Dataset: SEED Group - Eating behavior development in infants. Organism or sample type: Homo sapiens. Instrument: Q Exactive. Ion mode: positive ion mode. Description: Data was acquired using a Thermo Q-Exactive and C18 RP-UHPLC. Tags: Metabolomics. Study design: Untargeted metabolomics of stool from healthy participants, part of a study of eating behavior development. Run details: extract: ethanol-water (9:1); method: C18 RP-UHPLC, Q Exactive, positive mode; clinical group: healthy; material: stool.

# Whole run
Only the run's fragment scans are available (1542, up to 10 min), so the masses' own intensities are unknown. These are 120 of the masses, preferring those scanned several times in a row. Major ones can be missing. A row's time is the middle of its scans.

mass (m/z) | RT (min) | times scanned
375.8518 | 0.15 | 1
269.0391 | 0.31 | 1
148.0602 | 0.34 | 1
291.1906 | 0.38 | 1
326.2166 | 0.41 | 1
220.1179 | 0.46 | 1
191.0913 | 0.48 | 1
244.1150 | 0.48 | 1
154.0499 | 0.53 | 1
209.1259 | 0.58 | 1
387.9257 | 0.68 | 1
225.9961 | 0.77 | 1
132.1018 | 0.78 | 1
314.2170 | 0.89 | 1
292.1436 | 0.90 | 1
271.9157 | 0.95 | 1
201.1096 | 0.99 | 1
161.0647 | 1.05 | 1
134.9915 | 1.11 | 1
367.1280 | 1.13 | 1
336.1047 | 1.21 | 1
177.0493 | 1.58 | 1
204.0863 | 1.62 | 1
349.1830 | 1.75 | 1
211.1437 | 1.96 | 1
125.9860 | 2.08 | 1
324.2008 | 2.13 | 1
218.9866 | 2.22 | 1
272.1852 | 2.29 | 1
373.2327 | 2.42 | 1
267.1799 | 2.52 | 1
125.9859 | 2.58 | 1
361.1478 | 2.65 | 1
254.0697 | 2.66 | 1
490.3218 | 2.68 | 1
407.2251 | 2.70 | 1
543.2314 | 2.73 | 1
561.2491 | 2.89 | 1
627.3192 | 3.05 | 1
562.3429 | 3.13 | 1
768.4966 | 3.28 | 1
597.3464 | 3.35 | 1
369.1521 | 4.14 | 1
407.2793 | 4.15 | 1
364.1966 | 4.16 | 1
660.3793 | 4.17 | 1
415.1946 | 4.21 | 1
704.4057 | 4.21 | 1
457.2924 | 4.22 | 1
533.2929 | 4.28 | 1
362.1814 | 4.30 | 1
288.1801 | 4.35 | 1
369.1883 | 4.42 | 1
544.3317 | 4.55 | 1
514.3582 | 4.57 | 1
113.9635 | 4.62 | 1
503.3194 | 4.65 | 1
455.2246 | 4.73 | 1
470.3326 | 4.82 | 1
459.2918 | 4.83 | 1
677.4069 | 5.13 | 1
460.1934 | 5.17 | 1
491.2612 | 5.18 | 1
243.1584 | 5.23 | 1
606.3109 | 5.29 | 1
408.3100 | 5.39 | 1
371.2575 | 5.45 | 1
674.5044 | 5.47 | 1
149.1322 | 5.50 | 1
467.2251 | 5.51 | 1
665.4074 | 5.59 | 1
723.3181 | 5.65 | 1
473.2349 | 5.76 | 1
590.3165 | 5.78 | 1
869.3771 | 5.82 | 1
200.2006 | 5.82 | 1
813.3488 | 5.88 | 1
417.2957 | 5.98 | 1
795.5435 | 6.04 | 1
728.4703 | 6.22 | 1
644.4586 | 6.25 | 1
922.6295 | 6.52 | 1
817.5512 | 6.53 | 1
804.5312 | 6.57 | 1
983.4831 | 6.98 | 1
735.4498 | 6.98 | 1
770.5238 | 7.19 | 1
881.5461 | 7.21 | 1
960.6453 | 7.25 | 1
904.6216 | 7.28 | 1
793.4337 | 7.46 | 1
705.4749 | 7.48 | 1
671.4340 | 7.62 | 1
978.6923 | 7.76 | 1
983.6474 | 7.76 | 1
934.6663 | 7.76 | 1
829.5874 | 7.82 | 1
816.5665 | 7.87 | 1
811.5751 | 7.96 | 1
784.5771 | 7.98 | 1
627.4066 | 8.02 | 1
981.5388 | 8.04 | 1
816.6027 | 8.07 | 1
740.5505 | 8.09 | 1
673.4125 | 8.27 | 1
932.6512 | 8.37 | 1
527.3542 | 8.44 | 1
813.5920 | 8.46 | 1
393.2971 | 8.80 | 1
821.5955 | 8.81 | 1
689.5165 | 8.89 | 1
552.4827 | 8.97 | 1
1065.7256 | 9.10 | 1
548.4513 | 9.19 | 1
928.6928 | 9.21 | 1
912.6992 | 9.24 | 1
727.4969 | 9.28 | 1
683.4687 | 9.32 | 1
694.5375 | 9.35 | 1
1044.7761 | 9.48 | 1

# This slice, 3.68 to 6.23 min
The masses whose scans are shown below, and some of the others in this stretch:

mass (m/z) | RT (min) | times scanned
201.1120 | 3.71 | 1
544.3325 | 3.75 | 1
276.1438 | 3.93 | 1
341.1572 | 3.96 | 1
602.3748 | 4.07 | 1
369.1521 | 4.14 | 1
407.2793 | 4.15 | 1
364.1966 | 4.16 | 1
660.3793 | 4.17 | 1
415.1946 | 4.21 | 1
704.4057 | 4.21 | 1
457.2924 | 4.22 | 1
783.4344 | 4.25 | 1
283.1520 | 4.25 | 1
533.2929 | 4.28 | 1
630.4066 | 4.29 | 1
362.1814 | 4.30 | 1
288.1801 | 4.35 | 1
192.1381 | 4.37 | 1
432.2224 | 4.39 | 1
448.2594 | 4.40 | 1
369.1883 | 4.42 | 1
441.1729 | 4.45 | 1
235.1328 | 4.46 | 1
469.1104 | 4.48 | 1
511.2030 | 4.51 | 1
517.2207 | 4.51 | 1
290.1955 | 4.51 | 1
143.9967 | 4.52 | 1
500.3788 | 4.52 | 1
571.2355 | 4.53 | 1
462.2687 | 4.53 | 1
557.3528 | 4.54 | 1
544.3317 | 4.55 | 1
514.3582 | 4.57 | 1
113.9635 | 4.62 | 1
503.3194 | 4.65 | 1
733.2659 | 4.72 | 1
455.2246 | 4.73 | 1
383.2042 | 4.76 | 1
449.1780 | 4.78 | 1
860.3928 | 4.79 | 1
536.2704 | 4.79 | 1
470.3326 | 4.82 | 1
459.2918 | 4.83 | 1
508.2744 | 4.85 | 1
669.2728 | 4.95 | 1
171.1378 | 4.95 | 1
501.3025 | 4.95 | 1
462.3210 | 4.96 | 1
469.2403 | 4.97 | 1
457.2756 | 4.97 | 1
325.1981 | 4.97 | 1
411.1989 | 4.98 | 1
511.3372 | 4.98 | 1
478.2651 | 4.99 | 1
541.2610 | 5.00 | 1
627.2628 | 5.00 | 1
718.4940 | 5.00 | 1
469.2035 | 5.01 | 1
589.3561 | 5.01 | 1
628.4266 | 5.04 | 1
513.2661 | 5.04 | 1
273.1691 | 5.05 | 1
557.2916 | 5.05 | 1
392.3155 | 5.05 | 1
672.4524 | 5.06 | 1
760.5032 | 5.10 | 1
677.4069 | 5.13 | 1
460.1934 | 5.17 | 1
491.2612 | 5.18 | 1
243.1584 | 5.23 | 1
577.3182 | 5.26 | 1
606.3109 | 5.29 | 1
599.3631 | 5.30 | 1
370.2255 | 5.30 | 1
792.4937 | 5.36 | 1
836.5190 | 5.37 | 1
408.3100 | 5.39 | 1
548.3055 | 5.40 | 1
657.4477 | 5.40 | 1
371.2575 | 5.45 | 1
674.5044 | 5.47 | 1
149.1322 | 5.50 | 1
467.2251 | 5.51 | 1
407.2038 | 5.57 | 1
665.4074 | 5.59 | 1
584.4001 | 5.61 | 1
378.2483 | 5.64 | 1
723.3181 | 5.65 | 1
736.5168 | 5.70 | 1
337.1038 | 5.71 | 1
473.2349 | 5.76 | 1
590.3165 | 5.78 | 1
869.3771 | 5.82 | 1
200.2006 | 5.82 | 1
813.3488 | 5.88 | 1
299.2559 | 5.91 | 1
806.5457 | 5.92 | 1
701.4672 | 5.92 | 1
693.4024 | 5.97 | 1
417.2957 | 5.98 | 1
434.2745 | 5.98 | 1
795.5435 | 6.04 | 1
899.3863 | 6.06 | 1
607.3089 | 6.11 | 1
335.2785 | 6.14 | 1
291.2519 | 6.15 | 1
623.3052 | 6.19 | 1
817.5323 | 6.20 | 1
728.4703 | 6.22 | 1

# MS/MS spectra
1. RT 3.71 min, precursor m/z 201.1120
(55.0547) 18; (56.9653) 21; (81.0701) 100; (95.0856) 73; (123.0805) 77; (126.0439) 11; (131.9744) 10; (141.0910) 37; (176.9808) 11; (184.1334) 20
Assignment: Likely formula C10H16O4 ([M+H]+, ion C10H17O4+).
Assigned peaks:
  55.0547 C4H7+
  81.0701 C6H9+
  95.0856 C7H11+
  123.0805 C8H11O+
  141.0910 C8H13O2+

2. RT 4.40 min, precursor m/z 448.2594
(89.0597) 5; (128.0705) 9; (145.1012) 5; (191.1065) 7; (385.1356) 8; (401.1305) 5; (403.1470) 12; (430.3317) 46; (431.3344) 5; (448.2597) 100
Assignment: Fragments with one fitting formula: 145.1012 C11H13+, 128.0705 C6H10NO2+, 89.0597 C4H9O2+. No confident formula. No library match.

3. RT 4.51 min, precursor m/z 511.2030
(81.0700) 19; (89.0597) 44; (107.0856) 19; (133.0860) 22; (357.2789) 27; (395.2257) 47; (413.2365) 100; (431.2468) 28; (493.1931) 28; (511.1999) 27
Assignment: Mass differences fit H2O to 493.1931, SO3 to 431.2468. Fragments with one fitting formula: 107.0856 C8H11+, 89.0597 C4H9O2+, 81.0700 C6H9+. Commonly read as 89.0597 (polyethylene glycol unit), though other structures fit. No confident formula. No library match.

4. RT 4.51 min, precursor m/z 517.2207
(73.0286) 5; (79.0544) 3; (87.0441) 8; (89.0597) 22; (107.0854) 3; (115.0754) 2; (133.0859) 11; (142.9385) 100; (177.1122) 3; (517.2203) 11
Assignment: Ion formula probably C26H38NaO7S+. Another ion of the same compound would help confirm this. Much of the strong signal is not assigned to this ion.

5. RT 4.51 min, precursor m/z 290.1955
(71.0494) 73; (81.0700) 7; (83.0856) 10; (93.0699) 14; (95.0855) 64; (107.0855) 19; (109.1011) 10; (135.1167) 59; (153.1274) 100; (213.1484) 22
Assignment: Likely formula C14H24O5 ([M+NH4]+, ion C14H28NO5+).
Assigned peaks:
  71.0494 C4H7O+
  81.0700 C6H9+
  83.0856 C6H11+
  93.0699 C7H9+
  95.0855 C7H11+
  107.0855 C8H11+
  109.1011 C8H13+
  135.1167 C10H15+
  153.1274 C10H17O+
  213.1484 C12H21O3+

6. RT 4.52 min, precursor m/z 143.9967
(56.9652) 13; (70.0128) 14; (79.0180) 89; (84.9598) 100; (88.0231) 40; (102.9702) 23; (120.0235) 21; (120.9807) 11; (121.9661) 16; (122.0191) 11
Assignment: Fragments with one fitting formula: 79.0180 C5H3O+. No confident formula. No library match.

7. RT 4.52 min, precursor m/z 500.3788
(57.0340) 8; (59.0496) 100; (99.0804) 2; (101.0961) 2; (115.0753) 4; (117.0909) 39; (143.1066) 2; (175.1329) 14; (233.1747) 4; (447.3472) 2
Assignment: Likely PPG (8), CC(O)COC(C)COC(C)COC(C)COC(C)COC(C)COC(C)COC(C)CO (C24H50O9, [M+NH4]+).
Assigned peaks:
  57.0340 C3H5O+
  59.0496 C3H7O+
  115.0753 C6H11O2+
  117.0909 C6H13O2+
  175.1329 C9H19O3+
  233.1747 C12H25O4+
Candidates for C24H50O9 [M+NH4]+, with the chance of each:
  PPG (8), CC(O)COC(C)COC(C)COC(C)COC(C)COC(C)COC(C)COC(C)CO (72%)
  CC(O)COC(C)COC(C)COC(C)COCC(C)OCC(C)OCC(C)OCC(C)O (6%)
  not listed (22%)

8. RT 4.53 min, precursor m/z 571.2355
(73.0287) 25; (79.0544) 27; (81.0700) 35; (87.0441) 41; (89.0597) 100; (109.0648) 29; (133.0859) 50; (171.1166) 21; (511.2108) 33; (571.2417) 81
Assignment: Fragments with one fitting formula: 171.1166 C13H15+, 109.0648 C7H9O+, 89.0597 C4H9O2+, 87.0441 C4H7O2+, 81.0700 C6H9+, 79.0544 C6H7+, 73.0287 C3H5O2+. Commonly read as 89.0597 (polyethylene glycol unit), though other structures fit. Candidate ion formulas, none certain: C22H39N2O15+, score 0.22. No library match.

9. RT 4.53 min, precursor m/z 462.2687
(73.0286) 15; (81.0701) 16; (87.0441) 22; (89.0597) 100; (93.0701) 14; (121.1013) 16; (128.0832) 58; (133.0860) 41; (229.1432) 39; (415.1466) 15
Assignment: Ion formula probably C22H40NO9+. Another ion of the same compound would help confirm this.
Assigned peaks:
  73.0286 C3H5O2+
  81.0701 C6H9+
  87.0441 C4H7O2+
  89.0597 C4H9O2+
  93.0701 C7H9+
  121.1013 C9H13+
  229.1432 C12H21O4+

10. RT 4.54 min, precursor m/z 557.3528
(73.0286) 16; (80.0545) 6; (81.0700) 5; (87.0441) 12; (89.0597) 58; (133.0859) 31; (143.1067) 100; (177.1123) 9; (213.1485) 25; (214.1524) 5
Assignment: Likely CCCCCC(=O)OCCOCCOCCOCCOCCOCCOCCOCCOCCOCCO (C26H52O12, [M+H]+).
Assigned peaks:
  73.0286 C3H5O2+
  81.0700 C6H9+
  87.0441 C4H7O2+
  89.0597 C4H9O2+
  143.1067 C8H15O2+
  177.1123 C8H17O4+
  213.1485 C12H21O3+
Candidates for C26H52O12 [M+H]+, with the chance of each:
  CCCCCC(=O)OCCOCCOCCOCCOCCOCCOCCOCCOCCOCCO (71%)
  not listed (29%)

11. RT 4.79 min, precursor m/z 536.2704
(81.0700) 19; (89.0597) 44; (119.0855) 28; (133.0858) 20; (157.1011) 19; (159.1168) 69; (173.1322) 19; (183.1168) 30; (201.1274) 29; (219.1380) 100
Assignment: Likely formula C24H38O12 ([M+NH4]+, ion C24H42NO12+).
Assigned peaks:
  81.0700 C6H9+
  89.0597 C4H9O2+
  119.0855 C9H11+
  157.1011 C12H13+
  159.1168 C12H15+
  173.1322 C13H17+
  183.1168 C14H15+
  201.1274 C14H17O+
  219.1380 C14H19O2+

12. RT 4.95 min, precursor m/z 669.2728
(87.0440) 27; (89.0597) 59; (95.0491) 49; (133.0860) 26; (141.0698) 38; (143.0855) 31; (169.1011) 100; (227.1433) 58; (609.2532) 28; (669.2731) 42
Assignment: Ion formula probably C30H46NaO15+. Another ion of the same compound would help confirm this.
Assigned peaks:
  87.0440 C4H7O2+
  89.0597 C4H9O2+
  95.0491 C6H7O+
  141.0698 C11H9+
  143.0855 C11H11+
  169.1011 C13H13+
  227.1433 C16H19O+
  669.2731 C30H46NaO15+ precursor

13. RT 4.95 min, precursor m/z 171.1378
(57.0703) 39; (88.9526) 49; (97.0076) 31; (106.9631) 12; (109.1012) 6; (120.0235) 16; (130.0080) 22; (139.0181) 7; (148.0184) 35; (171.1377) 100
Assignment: The ion is C10H19O2+. Much of the strong signal is not assigned to this ion.

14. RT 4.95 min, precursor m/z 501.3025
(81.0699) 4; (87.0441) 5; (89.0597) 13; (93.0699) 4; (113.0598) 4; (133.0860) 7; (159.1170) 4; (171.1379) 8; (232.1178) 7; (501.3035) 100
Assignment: Fragments with one fitting formula: 171.1379 C10H19O2+, 159.1170 C12H15+, 113.0598 C6H9O2+, 93.0699 C7H9+, 89.0597 C4H9O2+, 87.0441 C4H7O2+, 81.0699 C6H9+. Commonly read as 89.0597 (polyethylene glycol unit), though other structures fit. Candidate ion formulas, none certain: C24H46NaO9+, score 0.10. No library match.

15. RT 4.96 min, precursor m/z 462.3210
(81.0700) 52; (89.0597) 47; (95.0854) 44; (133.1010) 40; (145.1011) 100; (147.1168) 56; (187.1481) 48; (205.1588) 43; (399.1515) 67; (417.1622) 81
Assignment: Likely formula C27H43NO5 ([M+H]+, ion C27H44NO5+).
Assigned peaks:
  81.0700 C6H9+
  95.0854 C7H11+
  145.1011 C11H13+
  147.1168 C11H15+
  187.1481 C14H19+
  205.1588 C14H21O+

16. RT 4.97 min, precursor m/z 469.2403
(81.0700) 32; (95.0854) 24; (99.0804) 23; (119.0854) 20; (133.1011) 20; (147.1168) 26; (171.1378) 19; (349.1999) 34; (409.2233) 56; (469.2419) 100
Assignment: Ion formula probably C22H38NaO9+. Another ion of the same compound would help confirm this.
Assigned peaks:
  81.0700 C6H9+
  95.0854 C7H11+
  99.0804 C6H11O+
  119.0854 C9H11+
  147.1168 C11H15+
  171.1378 C10H19O2+
  409.2233 C22H33O7+
  469.2419 C22H38NaO9+ precursor

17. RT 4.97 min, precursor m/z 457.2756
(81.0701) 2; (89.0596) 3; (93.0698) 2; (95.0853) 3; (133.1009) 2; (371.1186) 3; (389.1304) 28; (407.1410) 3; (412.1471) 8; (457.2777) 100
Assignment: Fragments with one fitting formula: 95.0853 C7H11+, 93.0698 C7H9+, 89.0596 C4H9O2+, 81.0701 C6H9+. No confident formula. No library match.

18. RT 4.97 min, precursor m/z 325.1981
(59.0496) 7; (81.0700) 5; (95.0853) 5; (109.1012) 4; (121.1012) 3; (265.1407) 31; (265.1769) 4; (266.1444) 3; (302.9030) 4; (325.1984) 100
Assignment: Likely formula C16H30O5 ([M+Na]+, ion C16H30NaO5+).
Assigned peaks:
  59.0496 C3H7O+
  81.0700 C6H9+
  95.0853 C7H11+
  109.1012 C8H13+
  121.1012 C9H13+
  265.1407 C13H22NaO4+
  265.1769 C14H26NaO3+
  325.1984 C16H30NaO5+ precursor

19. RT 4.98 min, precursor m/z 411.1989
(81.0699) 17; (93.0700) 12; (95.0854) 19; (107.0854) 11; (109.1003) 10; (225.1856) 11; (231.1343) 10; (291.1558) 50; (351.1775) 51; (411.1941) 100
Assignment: Mass differences fit C2H4O2 to 351.1775. Fragments with one fitting formula: 107.0854 C8H11+, 95.0854 C7H11+, 93.0700 C7H9+, 81.0699 C6H9+. Candidate ion formulas, none certain: C19H32NaO8+, score 0.10. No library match.

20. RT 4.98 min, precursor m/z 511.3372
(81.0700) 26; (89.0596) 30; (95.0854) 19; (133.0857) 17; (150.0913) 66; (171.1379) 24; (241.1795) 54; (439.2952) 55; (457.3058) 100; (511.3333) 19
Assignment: Ion formula probably C27H47N2O7+.
Assigned peaks:
  81.0700 C6H9+
  95.0854 C7H11+
  150.0913 C9H12NO+
  171.1379 C10H19O2+
  241.1795 C14H25O3+
  439.2952 C27H39N2O3+
  457.3058 C27H41N2O4+
  511.3333 C27H47N2O7+ precursor

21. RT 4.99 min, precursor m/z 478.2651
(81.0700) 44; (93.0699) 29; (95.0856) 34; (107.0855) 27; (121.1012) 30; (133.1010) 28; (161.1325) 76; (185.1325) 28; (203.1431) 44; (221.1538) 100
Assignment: Likely formula C22H36O10 ([M+NH4]+, ion C22H40NO10+).
Assigned peaks:
  81.0700 C6H9+
  93.0699 C7H9+
  95.0856 C7H11+
  107.0855 C8H11+
  121.1012 C9H13+
  161.1325 C12H17+
  185.1325 C14H17+
  203.1431 C14H19O+
  221.1538 C14H21O2+

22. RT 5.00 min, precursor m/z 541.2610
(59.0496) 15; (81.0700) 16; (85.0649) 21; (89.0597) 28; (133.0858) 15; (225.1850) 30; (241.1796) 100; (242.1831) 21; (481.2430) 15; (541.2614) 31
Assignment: Ion formula probably C27H41O11+. This scan alone may not settle the call.
Assigned peaks:
  59.0496 C3H7O+
  81.0700 C6H9+
  85.0649 C5H9O+
  89.0597 C4H9O2+
  225.1850 C14H25O2+
  241.1796 C14H25O3+
  481.2430 C25H37O9+
  541.2614 C27H41O11+ precursor

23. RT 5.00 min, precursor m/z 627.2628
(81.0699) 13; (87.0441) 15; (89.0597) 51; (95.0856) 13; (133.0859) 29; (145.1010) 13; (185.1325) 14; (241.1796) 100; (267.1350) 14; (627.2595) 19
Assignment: Fragments with one fitting formula: 145.1010 C11H13+, 95.0856 C7H11+, 89.0597 C4H9O2+, 87.0441 C4H7O2+, 81.0699 C6H9+. Commonly read as 89.0597 (polyethylene glycol unit), though other structures fit. No confident formula. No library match.

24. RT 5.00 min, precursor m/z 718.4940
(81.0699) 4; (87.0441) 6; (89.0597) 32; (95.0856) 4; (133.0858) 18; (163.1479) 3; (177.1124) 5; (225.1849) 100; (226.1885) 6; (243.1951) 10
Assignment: Ion formula probably C34H72NO14+.
Assigned peaks:
  87.0441 C4H7O2+
  89.0597 C4H9O2+
  177.1124 C8H17O4+
  225.1849 C14H25O2+
  243.1951 C14H27O3+

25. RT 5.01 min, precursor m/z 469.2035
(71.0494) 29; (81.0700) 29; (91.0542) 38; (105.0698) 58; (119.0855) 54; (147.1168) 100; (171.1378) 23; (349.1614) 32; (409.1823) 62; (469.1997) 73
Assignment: Mass differences fit C2H4O2 to 409.1823. Fragments with one fitting formula: 171.1378 C10H19O2+, 147.1168 C11H15+, 119.0855 C9H11+, 105.0698 C8H9+, 91.0542 C7H7+, 81.0700 C6H9+, 71.0494 C4H7O+. Commonly read as 91.0542 (benzyl or tropylium), though other structures fit. Candidate ion formulas, none certain: C21H34NaO10+, score 0.33; C18H33N2O12+, score 0.14. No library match.

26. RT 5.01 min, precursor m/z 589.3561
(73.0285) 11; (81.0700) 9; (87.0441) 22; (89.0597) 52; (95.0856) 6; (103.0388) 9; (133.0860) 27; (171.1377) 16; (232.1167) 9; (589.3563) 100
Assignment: Fragments with one fitting formula: 103.0388 C4H7O3+, 95.0856 C7H11+, 89.0597 C4H9O2+, 87.0441 C4H7O2+, 81.0700 C6H9+, 73.0285 C3H5O2+. Commonly read as 89.0597 (polyethylene glycol unit), though other structures fit. Candidate ion formulas, none certain: C30H53O11+, score 0.29. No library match.

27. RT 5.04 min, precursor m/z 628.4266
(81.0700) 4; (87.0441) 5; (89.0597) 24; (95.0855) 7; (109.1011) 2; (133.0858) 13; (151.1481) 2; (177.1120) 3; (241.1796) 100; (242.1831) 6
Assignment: Likely formula C30H58O12 ([M+NH4]+, ion C30H62NO12+).
Assigned peaks:
  87.0441 C4H7O2+
  89.0597 C4H9O2+
  95.0855 C7H11+
  241.1796 C14H25O3+

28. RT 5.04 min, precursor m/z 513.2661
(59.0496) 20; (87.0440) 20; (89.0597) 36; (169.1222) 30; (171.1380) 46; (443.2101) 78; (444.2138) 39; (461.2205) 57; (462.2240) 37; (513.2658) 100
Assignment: Fragments with one fitting formula: 171.1380 C10H19O2+, 169.1222 C10H17O2+, 89.0597 C4H9O2+, 87.0440 C4H7O2+, 59.0496 C3H7O+. Commonly read as 89.0597 (polyethylene glycol unit), though other structures fit. No confident formula. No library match.

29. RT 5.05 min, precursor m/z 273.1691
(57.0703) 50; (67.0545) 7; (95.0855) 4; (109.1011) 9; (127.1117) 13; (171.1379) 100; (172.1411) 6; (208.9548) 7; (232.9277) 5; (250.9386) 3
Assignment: Ion formula probably C14H25O5+. Another ion of the same compound would help confirm this.
Assigned peaks:
  57.0703 C4H9+
  67.0545 C5H7+
  109.1011 C8H13+
  127.1117 C8H15O+
  171.1379 C10H19O2+

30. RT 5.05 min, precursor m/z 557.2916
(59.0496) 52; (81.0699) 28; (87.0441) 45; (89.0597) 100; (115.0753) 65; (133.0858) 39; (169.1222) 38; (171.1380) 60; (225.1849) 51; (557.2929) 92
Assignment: Fragments with one fitting formula: 171.1380 C10H19O2+, 169.1222 C10H17O2+, 115.0753 C6H11O2+, 89.0597 C4H9O2+, 87.0441 C4H7O2+, 81.0699 C6H9+, 59.0496 C3H7O+. Commonly read as 89.0597 (polyethylene glycol unit), though other structures fit. Candidate ion formulas, none certain: C23H45N2O13+, score 0.30. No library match.

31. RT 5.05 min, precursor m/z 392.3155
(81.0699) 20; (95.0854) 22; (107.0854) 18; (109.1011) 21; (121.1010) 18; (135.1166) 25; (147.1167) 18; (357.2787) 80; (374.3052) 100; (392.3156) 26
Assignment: The ion is C24H42NO3+.
Assigned peaks:
  81.0699 C6H9+
  95.0854 C7H11+
  107.0854 C8H11+
  109.1011 C8H13+
  121.1010 C9H13+
  135.1166 C10H15+
  147.1167 C11H15+
  357.2787 C24H37O2+
  374.3052 C24H40NO2+
  392.3156 C24H42NO3+ precursor

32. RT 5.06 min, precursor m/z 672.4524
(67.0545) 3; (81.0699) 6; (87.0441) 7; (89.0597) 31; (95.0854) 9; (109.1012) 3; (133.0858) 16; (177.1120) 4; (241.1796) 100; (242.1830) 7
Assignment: Likely formula C32H62O13 ([M+NH4]+, ion C32H66NO13+).
Assigned peaks:
  81.0699 C6H9+
  87.0441 C4H7O2+
  89.0597 C4H9O2+
  95.0854 C7H11+
  241.1796 C14H25O3+

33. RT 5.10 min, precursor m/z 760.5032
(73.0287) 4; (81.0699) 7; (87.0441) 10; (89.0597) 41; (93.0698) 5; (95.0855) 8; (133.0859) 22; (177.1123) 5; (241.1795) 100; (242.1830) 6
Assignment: Likely formula C36H70O15 ([M+NH4]+, ion C36H74NO15+).
Assigned peaks:
  73.0287 C3H5O2+
  81.0699 C6H9+
  87.0441 C4H7O2+
  89.0597 C4H9O2+
  93.0698 C7H9+
  95.0855 C7H11+
  177.1123 C8H17O4+
  241.1795 C14H25O3+

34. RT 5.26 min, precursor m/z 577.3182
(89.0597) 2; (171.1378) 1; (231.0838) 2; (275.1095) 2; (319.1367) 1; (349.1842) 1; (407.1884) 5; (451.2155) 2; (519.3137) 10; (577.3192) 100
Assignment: Likely formula C26H50O12 ([M+Na]+, ion C26H50NaO12+).
Assigned peaks:
  89.0597 C4H9O2+
  171.1378 C10H19O2+
  231.0838 C8H16NaO6+
  275.1095 C10H20NaO7+
  319.1367 C12H24NaO8+
  407.1884 C16H32NaO10+
  577.3192 C26H50NaO12+ precursor
Candidates for C26H50O12 [M+Na]+, with the chance of each:
  CCCCCCCC(=O)OCCOCCOCCOCCOCCOCCOCCOCCOCC(=O)O (34%)
  CCCCC(CC)C(=O)OCCOCCOCCOCCOCCOCCOCCOCCOCC(=O)O (28%)
  not listed (38%)

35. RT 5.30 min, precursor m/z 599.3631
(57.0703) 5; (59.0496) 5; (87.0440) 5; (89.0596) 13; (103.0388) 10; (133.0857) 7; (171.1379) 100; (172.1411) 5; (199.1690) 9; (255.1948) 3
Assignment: The ion is C28H55O13+.
Assigned peaks:
  57.0703 C4H9+
  59.0496 C3H7O+
  87.0440 C4H7O2+
  89.0596 C4H9O2+
  103.0388 C4H7O3+
  171.1379 C10H19O2+
  199.1690 C12H23O2+

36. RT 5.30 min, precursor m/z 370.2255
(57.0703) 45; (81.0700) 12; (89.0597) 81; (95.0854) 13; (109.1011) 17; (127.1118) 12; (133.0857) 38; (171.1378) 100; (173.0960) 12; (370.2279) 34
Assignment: Fragments with one fitting formula: 171.1378 C10H19O2+, 127.1118 C8H15O+, 109.1011 C8H13+, 95.0854 C7H11+, 89.0597 C4H9O2+, 81.0700 C6H9+, 57.0703 C4H9+. Commonly read as 89.0597 (polyethylene glycol unit), though other structures fit. Candidate ion formulas, none certain: C16H36NO6S+, score 0.12. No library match.

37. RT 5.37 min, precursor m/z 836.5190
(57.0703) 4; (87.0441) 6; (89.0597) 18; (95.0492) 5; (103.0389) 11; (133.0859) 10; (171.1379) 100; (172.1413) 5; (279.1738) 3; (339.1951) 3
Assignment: Likely formula C38H74O18 ([M+NH4]+, ion C38H78NO18+).
Assigned peaks:
  87.0441 C4H7O2+
  89.0597 C4H9O2+
  95.0492 C6H7O+
  103.0389 C4H7O3+
  171.1379 C10H19O2+
Candidates for C38H74O18 [M+NH4]+, with the chance of each:
  CCCCCCCC(=O)OCCOCCOCCOCCOCCOCCOCCOCCOCCOCCOCCOCCOCCOCCOCC(=O)O (in silico) (9%)
  CC(C)(C)OC(=O)COCCOCCOCCOCCOCCOCCOCCOCCOCCOCCOCCOCCOCCOCC(=O)OC(C)(C)C (4%)
  CCCCC(CC)C(=O)OCCOCCOCCOCCOCCOCCOCCOCCOCCOCCOCCOCCOCCOCCOCC(=O)O (in silico) (3%)
  not listed (84%)

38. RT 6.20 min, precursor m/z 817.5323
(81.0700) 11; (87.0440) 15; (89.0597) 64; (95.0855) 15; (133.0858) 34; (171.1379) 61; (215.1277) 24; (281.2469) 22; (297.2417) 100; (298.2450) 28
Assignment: Ion formula probably C39H78NO16+. The selected precursor is its M+1 isotope peak.

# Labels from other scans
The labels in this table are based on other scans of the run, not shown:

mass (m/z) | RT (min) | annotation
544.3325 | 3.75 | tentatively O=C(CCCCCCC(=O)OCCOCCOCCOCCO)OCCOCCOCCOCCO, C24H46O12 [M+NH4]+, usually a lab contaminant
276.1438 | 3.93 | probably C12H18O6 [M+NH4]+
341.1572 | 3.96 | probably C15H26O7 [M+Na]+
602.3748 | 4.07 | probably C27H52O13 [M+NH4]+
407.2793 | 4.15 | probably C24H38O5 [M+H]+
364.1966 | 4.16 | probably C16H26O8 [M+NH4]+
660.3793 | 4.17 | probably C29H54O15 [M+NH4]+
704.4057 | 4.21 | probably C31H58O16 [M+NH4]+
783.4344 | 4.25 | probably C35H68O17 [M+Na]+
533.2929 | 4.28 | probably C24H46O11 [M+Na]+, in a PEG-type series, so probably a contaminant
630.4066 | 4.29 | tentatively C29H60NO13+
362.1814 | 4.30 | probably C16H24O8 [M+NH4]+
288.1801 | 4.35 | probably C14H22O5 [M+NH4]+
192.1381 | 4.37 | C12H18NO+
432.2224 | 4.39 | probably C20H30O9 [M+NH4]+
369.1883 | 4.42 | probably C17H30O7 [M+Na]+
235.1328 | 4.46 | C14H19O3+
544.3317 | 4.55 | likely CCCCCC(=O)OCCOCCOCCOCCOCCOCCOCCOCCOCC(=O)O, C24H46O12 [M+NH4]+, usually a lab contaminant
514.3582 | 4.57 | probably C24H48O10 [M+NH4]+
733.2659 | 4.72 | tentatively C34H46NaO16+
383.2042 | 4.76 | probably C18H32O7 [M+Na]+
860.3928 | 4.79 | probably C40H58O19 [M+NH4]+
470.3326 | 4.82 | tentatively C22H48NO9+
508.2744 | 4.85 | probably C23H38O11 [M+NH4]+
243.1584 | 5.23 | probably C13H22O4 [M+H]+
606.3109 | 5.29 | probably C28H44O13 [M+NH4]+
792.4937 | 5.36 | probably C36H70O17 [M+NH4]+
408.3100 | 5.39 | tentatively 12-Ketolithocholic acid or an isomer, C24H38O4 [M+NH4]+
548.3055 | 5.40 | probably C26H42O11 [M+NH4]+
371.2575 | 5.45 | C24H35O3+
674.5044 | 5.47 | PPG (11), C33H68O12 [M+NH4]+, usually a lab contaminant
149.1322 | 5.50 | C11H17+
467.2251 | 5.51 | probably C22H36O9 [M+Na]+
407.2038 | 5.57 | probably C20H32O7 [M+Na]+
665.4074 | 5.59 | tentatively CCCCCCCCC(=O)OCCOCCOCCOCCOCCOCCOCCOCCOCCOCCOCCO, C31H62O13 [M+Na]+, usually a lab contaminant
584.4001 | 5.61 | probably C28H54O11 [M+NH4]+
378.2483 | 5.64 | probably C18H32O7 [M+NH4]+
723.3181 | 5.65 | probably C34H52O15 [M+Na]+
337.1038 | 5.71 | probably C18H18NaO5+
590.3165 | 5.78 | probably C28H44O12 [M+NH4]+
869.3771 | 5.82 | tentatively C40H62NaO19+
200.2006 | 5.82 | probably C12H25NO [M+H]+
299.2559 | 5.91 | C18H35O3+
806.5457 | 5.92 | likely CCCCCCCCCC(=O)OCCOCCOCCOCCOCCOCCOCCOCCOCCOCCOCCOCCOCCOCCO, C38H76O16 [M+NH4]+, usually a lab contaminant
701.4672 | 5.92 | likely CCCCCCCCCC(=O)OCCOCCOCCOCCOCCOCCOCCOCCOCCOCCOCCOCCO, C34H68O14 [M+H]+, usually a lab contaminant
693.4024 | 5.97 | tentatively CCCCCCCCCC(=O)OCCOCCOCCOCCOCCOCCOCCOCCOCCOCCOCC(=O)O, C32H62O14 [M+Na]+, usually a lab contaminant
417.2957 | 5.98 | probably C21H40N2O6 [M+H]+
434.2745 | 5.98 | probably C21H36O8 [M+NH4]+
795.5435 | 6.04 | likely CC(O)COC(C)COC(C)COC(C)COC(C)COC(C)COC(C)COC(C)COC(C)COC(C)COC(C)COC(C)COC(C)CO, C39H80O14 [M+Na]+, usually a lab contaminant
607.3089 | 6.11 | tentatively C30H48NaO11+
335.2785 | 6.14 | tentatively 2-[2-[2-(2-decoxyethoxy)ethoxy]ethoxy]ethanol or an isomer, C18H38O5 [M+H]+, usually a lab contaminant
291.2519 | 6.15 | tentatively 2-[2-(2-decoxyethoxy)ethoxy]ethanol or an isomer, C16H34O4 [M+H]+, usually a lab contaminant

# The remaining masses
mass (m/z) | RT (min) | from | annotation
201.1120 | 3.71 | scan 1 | probably C10H16O4 [M+H]+
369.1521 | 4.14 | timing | probably [M+Na]+ of the molecule that gives 364.1966 (C16H26O8)
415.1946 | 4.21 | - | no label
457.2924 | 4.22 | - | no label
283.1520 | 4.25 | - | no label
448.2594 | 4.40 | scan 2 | no label
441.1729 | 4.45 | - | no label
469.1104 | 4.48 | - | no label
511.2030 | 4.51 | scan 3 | no label
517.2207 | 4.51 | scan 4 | tentatively C26H38NaO7S+ (the spectrum may be mixed)
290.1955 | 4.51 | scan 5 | probably C14H24O5 [M+NH4]+
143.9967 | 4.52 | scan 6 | no label
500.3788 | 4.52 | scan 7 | likely PPG (8), C24H50O9 [M+NH4]+, usually a lab contaminant
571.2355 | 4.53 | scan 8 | no label
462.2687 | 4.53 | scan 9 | tentatively C22H40NO9+
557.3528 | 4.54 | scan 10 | likely CCCCCC(=O)OCCOCCOCCOCCOCCOCCOCCOCCOCCOCCO, C26H52O12 [M+H]+, usually a lab contaminant
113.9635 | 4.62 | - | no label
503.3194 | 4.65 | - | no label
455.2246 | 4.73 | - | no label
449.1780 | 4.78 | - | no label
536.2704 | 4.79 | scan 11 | probably C24H38O12 [M+NH4]+
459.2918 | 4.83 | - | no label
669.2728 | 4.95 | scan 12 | tentatively C30H46NaO15+
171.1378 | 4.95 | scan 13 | probably C10H19O2+ (the spectrum may be mixed)
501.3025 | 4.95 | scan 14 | no label
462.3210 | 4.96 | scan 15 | probably C27H43NO5 [M+H]+
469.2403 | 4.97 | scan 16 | tentatively C22H38NaO9+
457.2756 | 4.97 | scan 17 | no label
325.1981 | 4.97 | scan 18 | probably C16H30O5 [M+Na]+
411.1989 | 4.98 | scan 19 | no label
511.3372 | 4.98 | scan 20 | tentatively C27H47N2O7+
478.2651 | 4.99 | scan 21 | probably C22H36O10 [M+NH4]+
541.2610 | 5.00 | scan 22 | tentatively C27H41O11+
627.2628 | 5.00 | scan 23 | no label
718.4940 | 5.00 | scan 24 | tentatively C34H72NO14+
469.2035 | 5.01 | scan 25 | no label
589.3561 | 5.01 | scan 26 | no label
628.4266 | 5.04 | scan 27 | probably C30H58O12 [M+NH4]+
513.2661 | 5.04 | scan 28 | no label
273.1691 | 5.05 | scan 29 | tentatively C14H25O5+
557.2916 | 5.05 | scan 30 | no label
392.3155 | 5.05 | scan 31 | C24H42NO3+
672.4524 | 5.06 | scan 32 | probably C32H62O13 [M+NH4]+
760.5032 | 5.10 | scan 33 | probably C36H70O15 [M+NH4]+
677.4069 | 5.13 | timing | probably [M+Na]+ of the molecule that gives 672.4524 (C32H62O13)
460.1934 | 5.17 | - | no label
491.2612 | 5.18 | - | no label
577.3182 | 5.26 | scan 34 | probably C26H50O12 [M+Na]+
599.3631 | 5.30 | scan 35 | C28H55O13+
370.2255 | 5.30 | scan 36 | no label
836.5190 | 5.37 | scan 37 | probably C38H74O18 [M+NH4]+
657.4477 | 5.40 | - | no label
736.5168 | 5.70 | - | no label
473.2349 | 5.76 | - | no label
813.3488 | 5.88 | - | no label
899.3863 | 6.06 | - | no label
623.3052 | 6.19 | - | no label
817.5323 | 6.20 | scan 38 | perhaps an isotope peak of C39H78NO16+
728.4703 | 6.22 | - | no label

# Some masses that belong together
- At 4.16 min, 2 masses probably come from one molecule, C16H26O8: 364.1966 [M+NH4]+ and 369.1521 [M+Na]+.
- At 5.06 min, 2 masses probably come from one molecule, C32H62O13: 672.4524 [M+NH4]+ and 677.4069 [M+Na]+.